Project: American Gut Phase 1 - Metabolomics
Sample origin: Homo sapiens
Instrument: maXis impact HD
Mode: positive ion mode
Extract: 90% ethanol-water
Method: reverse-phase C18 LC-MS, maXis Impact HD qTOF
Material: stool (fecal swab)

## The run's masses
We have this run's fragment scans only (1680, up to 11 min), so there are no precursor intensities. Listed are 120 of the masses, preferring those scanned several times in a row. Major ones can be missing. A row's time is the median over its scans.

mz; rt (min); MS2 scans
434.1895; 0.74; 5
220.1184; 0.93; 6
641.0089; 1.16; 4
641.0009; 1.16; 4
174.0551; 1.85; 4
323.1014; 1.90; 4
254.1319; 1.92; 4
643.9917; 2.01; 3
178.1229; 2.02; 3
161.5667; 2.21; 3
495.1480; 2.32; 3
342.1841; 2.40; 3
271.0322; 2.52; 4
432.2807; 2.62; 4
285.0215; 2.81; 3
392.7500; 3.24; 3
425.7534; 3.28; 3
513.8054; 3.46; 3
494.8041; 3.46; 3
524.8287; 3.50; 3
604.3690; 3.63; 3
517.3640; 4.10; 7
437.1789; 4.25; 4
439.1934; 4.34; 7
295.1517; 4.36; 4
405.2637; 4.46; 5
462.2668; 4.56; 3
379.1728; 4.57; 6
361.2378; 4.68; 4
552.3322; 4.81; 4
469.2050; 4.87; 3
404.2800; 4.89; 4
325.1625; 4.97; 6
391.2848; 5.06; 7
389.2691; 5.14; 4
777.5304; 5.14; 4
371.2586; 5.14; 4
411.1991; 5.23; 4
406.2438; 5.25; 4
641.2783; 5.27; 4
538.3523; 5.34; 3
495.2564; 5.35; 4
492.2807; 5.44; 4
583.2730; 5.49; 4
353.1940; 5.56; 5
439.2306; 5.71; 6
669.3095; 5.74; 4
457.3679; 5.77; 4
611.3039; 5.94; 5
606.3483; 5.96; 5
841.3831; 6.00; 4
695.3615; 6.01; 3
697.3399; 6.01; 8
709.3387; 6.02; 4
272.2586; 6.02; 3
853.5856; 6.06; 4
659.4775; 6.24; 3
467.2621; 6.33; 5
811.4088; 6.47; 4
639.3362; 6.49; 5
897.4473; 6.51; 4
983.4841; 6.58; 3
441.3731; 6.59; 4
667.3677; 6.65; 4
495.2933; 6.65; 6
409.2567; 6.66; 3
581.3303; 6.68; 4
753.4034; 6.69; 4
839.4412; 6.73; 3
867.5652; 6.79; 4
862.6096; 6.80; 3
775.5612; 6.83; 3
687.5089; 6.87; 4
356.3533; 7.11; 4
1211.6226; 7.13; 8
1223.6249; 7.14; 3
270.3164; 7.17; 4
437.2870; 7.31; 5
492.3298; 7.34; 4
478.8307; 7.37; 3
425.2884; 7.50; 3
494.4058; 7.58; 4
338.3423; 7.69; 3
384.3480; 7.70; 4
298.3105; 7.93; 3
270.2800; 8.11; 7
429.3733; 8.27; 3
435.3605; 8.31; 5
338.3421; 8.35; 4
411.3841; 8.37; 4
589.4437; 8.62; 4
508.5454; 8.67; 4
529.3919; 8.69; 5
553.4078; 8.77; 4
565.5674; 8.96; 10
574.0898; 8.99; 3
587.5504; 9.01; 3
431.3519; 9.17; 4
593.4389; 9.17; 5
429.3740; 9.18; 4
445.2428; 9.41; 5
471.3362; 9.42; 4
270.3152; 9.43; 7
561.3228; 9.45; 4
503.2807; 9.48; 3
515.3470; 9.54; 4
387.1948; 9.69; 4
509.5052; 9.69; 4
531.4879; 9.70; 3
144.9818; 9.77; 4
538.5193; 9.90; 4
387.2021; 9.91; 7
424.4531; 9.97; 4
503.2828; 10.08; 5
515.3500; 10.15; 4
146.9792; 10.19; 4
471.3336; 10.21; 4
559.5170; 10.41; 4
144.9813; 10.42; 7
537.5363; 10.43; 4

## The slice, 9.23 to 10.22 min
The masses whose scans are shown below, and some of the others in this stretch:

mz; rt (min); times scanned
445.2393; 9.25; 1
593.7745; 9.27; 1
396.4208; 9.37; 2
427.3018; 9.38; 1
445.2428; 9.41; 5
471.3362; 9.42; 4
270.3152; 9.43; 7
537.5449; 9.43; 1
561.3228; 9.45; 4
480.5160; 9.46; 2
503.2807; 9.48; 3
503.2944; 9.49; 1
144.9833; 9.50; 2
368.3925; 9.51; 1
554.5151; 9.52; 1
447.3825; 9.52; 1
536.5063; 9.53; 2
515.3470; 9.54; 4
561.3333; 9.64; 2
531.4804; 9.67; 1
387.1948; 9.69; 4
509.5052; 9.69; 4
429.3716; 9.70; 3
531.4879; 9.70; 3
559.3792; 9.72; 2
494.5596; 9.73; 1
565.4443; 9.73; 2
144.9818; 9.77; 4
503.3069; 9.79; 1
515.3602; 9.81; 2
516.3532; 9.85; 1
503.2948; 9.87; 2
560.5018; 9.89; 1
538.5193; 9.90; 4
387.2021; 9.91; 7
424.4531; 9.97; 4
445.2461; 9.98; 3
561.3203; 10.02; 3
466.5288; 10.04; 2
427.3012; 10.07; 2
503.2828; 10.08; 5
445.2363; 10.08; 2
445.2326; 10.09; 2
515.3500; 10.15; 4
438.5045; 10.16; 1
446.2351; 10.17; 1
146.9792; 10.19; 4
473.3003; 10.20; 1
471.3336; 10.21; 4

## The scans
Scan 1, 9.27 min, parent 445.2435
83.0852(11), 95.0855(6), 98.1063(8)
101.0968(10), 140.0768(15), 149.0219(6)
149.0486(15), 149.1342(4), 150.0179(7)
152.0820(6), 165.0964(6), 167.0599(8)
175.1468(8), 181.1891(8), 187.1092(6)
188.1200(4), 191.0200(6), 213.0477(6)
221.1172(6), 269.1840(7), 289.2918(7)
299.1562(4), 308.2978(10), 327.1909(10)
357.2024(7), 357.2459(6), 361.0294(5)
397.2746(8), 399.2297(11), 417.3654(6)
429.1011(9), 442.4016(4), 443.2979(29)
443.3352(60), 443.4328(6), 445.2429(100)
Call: Fragments with one fitting formula: 101.0968 C6H13O+, 95.0855 C7H11+, 83.0852 C6H11+. Formula: undetermined. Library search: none.

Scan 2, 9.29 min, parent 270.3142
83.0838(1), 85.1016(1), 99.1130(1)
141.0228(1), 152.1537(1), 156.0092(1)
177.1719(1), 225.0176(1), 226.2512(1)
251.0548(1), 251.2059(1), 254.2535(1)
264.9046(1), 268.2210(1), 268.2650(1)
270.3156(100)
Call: Tentative composition C18H40N+.

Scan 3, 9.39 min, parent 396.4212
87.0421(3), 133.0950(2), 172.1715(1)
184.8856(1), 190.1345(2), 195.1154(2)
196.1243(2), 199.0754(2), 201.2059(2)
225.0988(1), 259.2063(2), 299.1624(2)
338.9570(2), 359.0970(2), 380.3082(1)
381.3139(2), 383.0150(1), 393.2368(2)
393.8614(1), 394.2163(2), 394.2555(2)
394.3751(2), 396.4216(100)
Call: Tentative composition C26H54NO+. A better scan would help confirm this.

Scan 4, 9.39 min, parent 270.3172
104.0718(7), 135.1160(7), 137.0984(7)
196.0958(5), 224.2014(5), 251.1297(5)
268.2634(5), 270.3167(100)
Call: The ion is C18H40N+. A better scan would help confirm this.

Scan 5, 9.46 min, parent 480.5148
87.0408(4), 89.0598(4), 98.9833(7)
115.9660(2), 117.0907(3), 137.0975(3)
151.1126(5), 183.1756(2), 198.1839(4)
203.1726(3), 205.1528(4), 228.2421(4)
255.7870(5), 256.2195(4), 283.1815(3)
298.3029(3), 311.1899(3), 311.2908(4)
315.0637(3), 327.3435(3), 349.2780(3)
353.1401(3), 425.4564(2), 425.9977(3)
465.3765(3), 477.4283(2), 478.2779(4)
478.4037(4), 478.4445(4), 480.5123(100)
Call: Tentative composition C32H66NO+. A better scan would help confirm this.

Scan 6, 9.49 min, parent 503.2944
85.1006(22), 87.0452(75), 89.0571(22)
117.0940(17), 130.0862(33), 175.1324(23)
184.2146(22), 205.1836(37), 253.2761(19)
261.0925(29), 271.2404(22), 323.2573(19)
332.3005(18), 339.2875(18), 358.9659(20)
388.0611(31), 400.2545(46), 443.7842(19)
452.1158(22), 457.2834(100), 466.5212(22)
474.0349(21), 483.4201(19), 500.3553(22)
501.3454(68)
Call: Fragments with one fitting formula: 130.0862 C6H12NO2+, 85.1006 C6H13+. Formula: undetermined. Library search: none.

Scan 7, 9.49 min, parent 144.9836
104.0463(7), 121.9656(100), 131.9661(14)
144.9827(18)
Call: Tentative composition C5H2N2NaS+. A better scan would help confirm this. Much of the strong signal is not assigned to this ion.

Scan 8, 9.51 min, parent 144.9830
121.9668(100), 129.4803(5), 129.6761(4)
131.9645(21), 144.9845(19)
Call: Tentative composition C5H2N2NaS+. A better scan would help confirm this. Much of the strong signal is not assigned to this ion.

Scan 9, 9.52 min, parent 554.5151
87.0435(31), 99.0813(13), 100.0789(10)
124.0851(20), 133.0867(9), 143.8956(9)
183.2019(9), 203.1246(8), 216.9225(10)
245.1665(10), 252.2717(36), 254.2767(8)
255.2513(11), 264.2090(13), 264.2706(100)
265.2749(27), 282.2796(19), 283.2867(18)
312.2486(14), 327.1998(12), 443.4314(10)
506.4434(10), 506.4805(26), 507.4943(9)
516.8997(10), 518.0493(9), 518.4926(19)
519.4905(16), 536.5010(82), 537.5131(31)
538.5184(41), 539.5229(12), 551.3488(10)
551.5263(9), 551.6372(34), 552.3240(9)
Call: The ion is C34H68NO4+.

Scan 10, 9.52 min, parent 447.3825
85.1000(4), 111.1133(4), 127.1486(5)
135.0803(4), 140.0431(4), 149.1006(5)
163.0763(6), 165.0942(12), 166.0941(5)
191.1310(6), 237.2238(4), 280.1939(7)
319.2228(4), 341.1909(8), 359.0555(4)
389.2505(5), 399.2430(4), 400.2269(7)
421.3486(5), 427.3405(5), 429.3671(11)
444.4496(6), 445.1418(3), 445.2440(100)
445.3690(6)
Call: Tentative composition C29H51O3+. Much of the strong signal is not assigned to this ion.

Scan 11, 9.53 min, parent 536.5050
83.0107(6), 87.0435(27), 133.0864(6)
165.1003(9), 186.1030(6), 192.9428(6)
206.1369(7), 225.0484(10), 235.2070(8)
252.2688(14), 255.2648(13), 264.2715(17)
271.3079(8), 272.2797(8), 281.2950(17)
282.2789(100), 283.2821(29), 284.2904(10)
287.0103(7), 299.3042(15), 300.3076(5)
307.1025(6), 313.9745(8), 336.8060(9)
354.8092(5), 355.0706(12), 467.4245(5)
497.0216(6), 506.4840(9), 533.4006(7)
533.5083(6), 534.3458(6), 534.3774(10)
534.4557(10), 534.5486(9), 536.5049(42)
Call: Tentative composition C34H66NO3+.
Peaks:
536.5049 precursor
282.2789 C18H36NO+
252.2688 C17H34N+
87.0435 C4H7O2+

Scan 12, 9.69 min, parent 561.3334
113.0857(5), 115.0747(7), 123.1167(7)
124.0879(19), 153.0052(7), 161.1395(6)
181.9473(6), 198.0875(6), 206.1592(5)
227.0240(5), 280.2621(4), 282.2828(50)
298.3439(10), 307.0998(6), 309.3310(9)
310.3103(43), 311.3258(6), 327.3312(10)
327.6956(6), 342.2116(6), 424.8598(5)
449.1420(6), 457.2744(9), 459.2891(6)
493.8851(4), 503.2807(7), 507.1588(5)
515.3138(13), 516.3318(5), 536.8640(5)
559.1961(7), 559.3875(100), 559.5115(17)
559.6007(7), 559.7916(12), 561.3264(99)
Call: Fragments with one fitting formula: 161.1395 C6H17N4O+, 123.1167 C9H15+. Formula: undetermined. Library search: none.

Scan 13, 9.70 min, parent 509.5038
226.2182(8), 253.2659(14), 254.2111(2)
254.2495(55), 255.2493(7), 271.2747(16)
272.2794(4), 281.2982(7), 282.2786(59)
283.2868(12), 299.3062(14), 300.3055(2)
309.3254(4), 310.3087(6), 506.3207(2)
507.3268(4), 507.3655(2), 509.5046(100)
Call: Tentative composition C32H65N2O2+. A better scan would help confirm this.
Peaks:
509.5046 precursor
310.3087 C20H40NO+
309.3254 C20H41N2+
299.3062 C18H39N2O+
282.2786 C18H36NO+
271.2747 C16H35N2O+
Possible structures for C32H64N2O2 [M+H]+ (probability):
N-[2-(tetradecanoylamino)ethyl]hexadecanamide, CCCCCCCCCCCCCCCC(=O)NCCNC(=O)CCCCCCCCCCCCC (11%)
N-[4-(tetradecanoylamino)butyl]tetradecanamide, CCCCCCCCCCCCCC(=O)NCCCCNC(=O)CCCCCCCCCCCCC (3%)
something else (86%)

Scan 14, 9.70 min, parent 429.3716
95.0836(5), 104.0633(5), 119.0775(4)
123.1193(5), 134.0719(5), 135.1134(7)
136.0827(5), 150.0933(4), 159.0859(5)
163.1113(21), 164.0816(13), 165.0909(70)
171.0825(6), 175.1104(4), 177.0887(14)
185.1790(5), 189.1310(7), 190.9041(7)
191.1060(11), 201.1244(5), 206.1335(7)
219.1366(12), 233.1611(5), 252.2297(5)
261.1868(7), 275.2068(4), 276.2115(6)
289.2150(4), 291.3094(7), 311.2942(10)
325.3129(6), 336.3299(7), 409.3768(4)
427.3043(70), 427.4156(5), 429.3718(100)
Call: The ion is C29H49O2+.
Peaks:
429.3718 precursor
311.2942 C20H39O2+
289.2150 C19H29O2+
219.1366 C14H19O2+
191.1060 C12H15O2+
175.1104 C12H15O+
165.0909 C10H13O2+
163.1113 C11H15O+

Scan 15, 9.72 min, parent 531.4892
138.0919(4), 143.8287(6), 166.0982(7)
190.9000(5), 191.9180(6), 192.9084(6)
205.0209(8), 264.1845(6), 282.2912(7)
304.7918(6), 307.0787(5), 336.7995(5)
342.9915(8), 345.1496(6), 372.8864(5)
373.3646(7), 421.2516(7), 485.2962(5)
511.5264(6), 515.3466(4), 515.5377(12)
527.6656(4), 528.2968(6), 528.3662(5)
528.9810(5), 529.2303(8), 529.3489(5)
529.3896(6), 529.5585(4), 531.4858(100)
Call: The ion is C32H64N2NaO2+. This ion alone may not settle the call.

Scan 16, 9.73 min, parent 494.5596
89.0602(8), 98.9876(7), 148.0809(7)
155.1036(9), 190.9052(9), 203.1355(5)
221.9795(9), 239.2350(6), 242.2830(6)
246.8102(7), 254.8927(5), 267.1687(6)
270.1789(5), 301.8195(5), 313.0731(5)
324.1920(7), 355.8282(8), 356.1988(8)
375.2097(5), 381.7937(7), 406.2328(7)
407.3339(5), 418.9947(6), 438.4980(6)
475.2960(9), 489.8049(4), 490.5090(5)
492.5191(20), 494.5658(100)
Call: Losses from the precursor: C4H8 to 438.4980. Fragments with one fitting formula: 89.0602 C4H9O2+. Often a marker: 89.0602 (polyethylene glycol unit); isomers are possible. Formula: undetermined. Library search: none.

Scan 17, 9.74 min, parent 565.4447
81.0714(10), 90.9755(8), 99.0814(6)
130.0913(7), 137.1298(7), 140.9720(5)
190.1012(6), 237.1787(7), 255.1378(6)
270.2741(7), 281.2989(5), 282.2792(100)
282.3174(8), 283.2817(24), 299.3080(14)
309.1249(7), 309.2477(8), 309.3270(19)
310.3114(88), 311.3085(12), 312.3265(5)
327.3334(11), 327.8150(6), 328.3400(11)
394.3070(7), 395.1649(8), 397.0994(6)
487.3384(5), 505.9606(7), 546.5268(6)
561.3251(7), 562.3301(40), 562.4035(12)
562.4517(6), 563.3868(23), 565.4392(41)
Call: Tentative composition C32H62NaO6+. This ion alone may not settle the call. Much of the strong signal is not assigned to this ion.

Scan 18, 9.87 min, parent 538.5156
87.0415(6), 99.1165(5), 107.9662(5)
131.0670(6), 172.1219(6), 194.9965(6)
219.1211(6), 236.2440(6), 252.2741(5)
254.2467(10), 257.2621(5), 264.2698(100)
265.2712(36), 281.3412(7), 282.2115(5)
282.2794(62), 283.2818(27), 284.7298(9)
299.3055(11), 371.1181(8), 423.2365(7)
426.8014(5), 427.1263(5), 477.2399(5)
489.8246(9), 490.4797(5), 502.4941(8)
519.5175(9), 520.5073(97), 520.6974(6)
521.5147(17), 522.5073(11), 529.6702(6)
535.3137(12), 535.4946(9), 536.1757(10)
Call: The ion is C34H68NO3+. A better scan would help confirm this.

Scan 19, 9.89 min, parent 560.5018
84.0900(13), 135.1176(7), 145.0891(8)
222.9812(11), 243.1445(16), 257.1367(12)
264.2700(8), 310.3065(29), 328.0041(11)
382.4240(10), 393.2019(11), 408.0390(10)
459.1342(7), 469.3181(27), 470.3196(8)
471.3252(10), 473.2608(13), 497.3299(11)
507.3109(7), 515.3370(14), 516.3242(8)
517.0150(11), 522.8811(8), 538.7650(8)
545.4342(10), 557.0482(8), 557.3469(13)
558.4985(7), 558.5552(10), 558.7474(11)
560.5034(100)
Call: Tentative composition C36H66NO3+. A better scan would help confirm this.

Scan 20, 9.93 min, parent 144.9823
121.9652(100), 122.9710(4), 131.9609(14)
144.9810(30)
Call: Likely inorganic or metal-containing ion.

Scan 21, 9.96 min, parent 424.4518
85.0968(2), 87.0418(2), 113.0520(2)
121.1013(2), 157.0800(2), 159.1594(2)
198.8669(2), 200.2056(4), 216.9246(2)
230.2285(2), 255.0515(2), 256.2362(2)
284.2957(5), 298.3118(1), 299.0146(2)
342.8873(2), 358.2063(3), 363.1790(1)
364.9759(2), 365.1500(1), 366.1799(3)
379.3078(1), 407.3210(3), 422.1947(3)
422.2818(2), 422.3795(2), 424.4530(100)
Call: Tentative composition C28H58NO+.

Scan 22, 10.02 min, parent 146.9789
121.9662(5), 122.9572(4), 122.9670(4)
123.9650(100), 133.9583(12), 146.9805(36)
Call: Likely inorganic or metal-containing ion.

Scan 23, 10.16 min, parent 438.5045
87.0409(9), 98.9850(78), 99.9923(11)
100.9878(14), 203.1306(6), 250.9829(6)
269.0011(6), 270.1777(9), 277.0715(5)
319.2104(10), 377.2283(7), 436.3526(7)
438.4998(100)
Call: Likely inorganic or metal-containing ion. A better scan would help confirm this.

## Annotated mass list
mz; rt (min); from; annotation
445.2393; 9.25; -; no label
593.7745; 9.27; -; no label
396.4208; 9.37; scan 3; tentatively C26H54NO+
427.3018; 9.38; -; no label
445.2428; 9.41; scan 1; no label
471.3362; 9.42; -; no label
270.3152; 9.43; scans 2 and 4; tentatively C18H40N+
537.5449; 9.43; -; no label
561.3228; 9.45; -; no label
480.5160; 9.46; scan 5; tentatively C32H66NO+
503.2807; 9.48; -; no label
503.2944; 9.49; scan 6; no label
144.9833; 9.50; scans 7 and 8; tentatively C5H2N2NaS+ (the spectrum may be mixed)
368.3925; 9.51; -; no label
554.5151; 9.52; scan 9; probably C34H68NO4+
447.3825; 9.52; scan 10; tentatively C29H51O3+ (the spectrum may be mixed)
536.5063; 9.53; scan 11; tentatively C34H66NO3+
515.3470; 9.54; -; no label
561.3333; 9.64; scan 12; no label
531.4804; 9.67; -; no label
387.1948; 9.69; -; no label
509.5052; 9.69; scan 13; tentatively C32H65N2O2+
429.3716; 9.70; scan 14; C29H49O2+
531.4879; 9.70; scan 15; probably C32H64N2NaO2+
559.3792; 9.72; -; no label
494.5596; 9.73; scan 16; no label
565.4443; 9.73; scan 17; tentatively C32H62NaO6+ (the spectrum may be mixed)
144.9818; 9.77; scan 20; probably an inorganic or metal-containing ion
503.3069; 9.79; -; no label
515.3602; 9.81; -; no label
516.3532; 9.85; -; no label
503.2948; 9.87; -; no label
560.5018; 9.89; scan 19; tentatively C36H66NO3+
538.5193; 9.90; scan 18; probably C34H68NO3+
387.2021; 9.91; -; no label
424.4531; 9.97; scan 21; tentatively C28H58NO+
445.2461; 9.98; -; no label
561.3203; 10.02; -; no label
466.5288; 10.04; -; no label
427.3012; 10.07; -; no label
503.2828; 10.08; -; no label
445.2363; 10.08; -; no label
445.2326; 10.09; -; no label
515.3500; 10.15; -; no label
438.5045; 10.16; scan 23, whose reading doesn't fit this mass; no label
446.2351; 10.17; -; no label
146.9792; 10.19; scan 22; probably an inorganic or metal-containing ion
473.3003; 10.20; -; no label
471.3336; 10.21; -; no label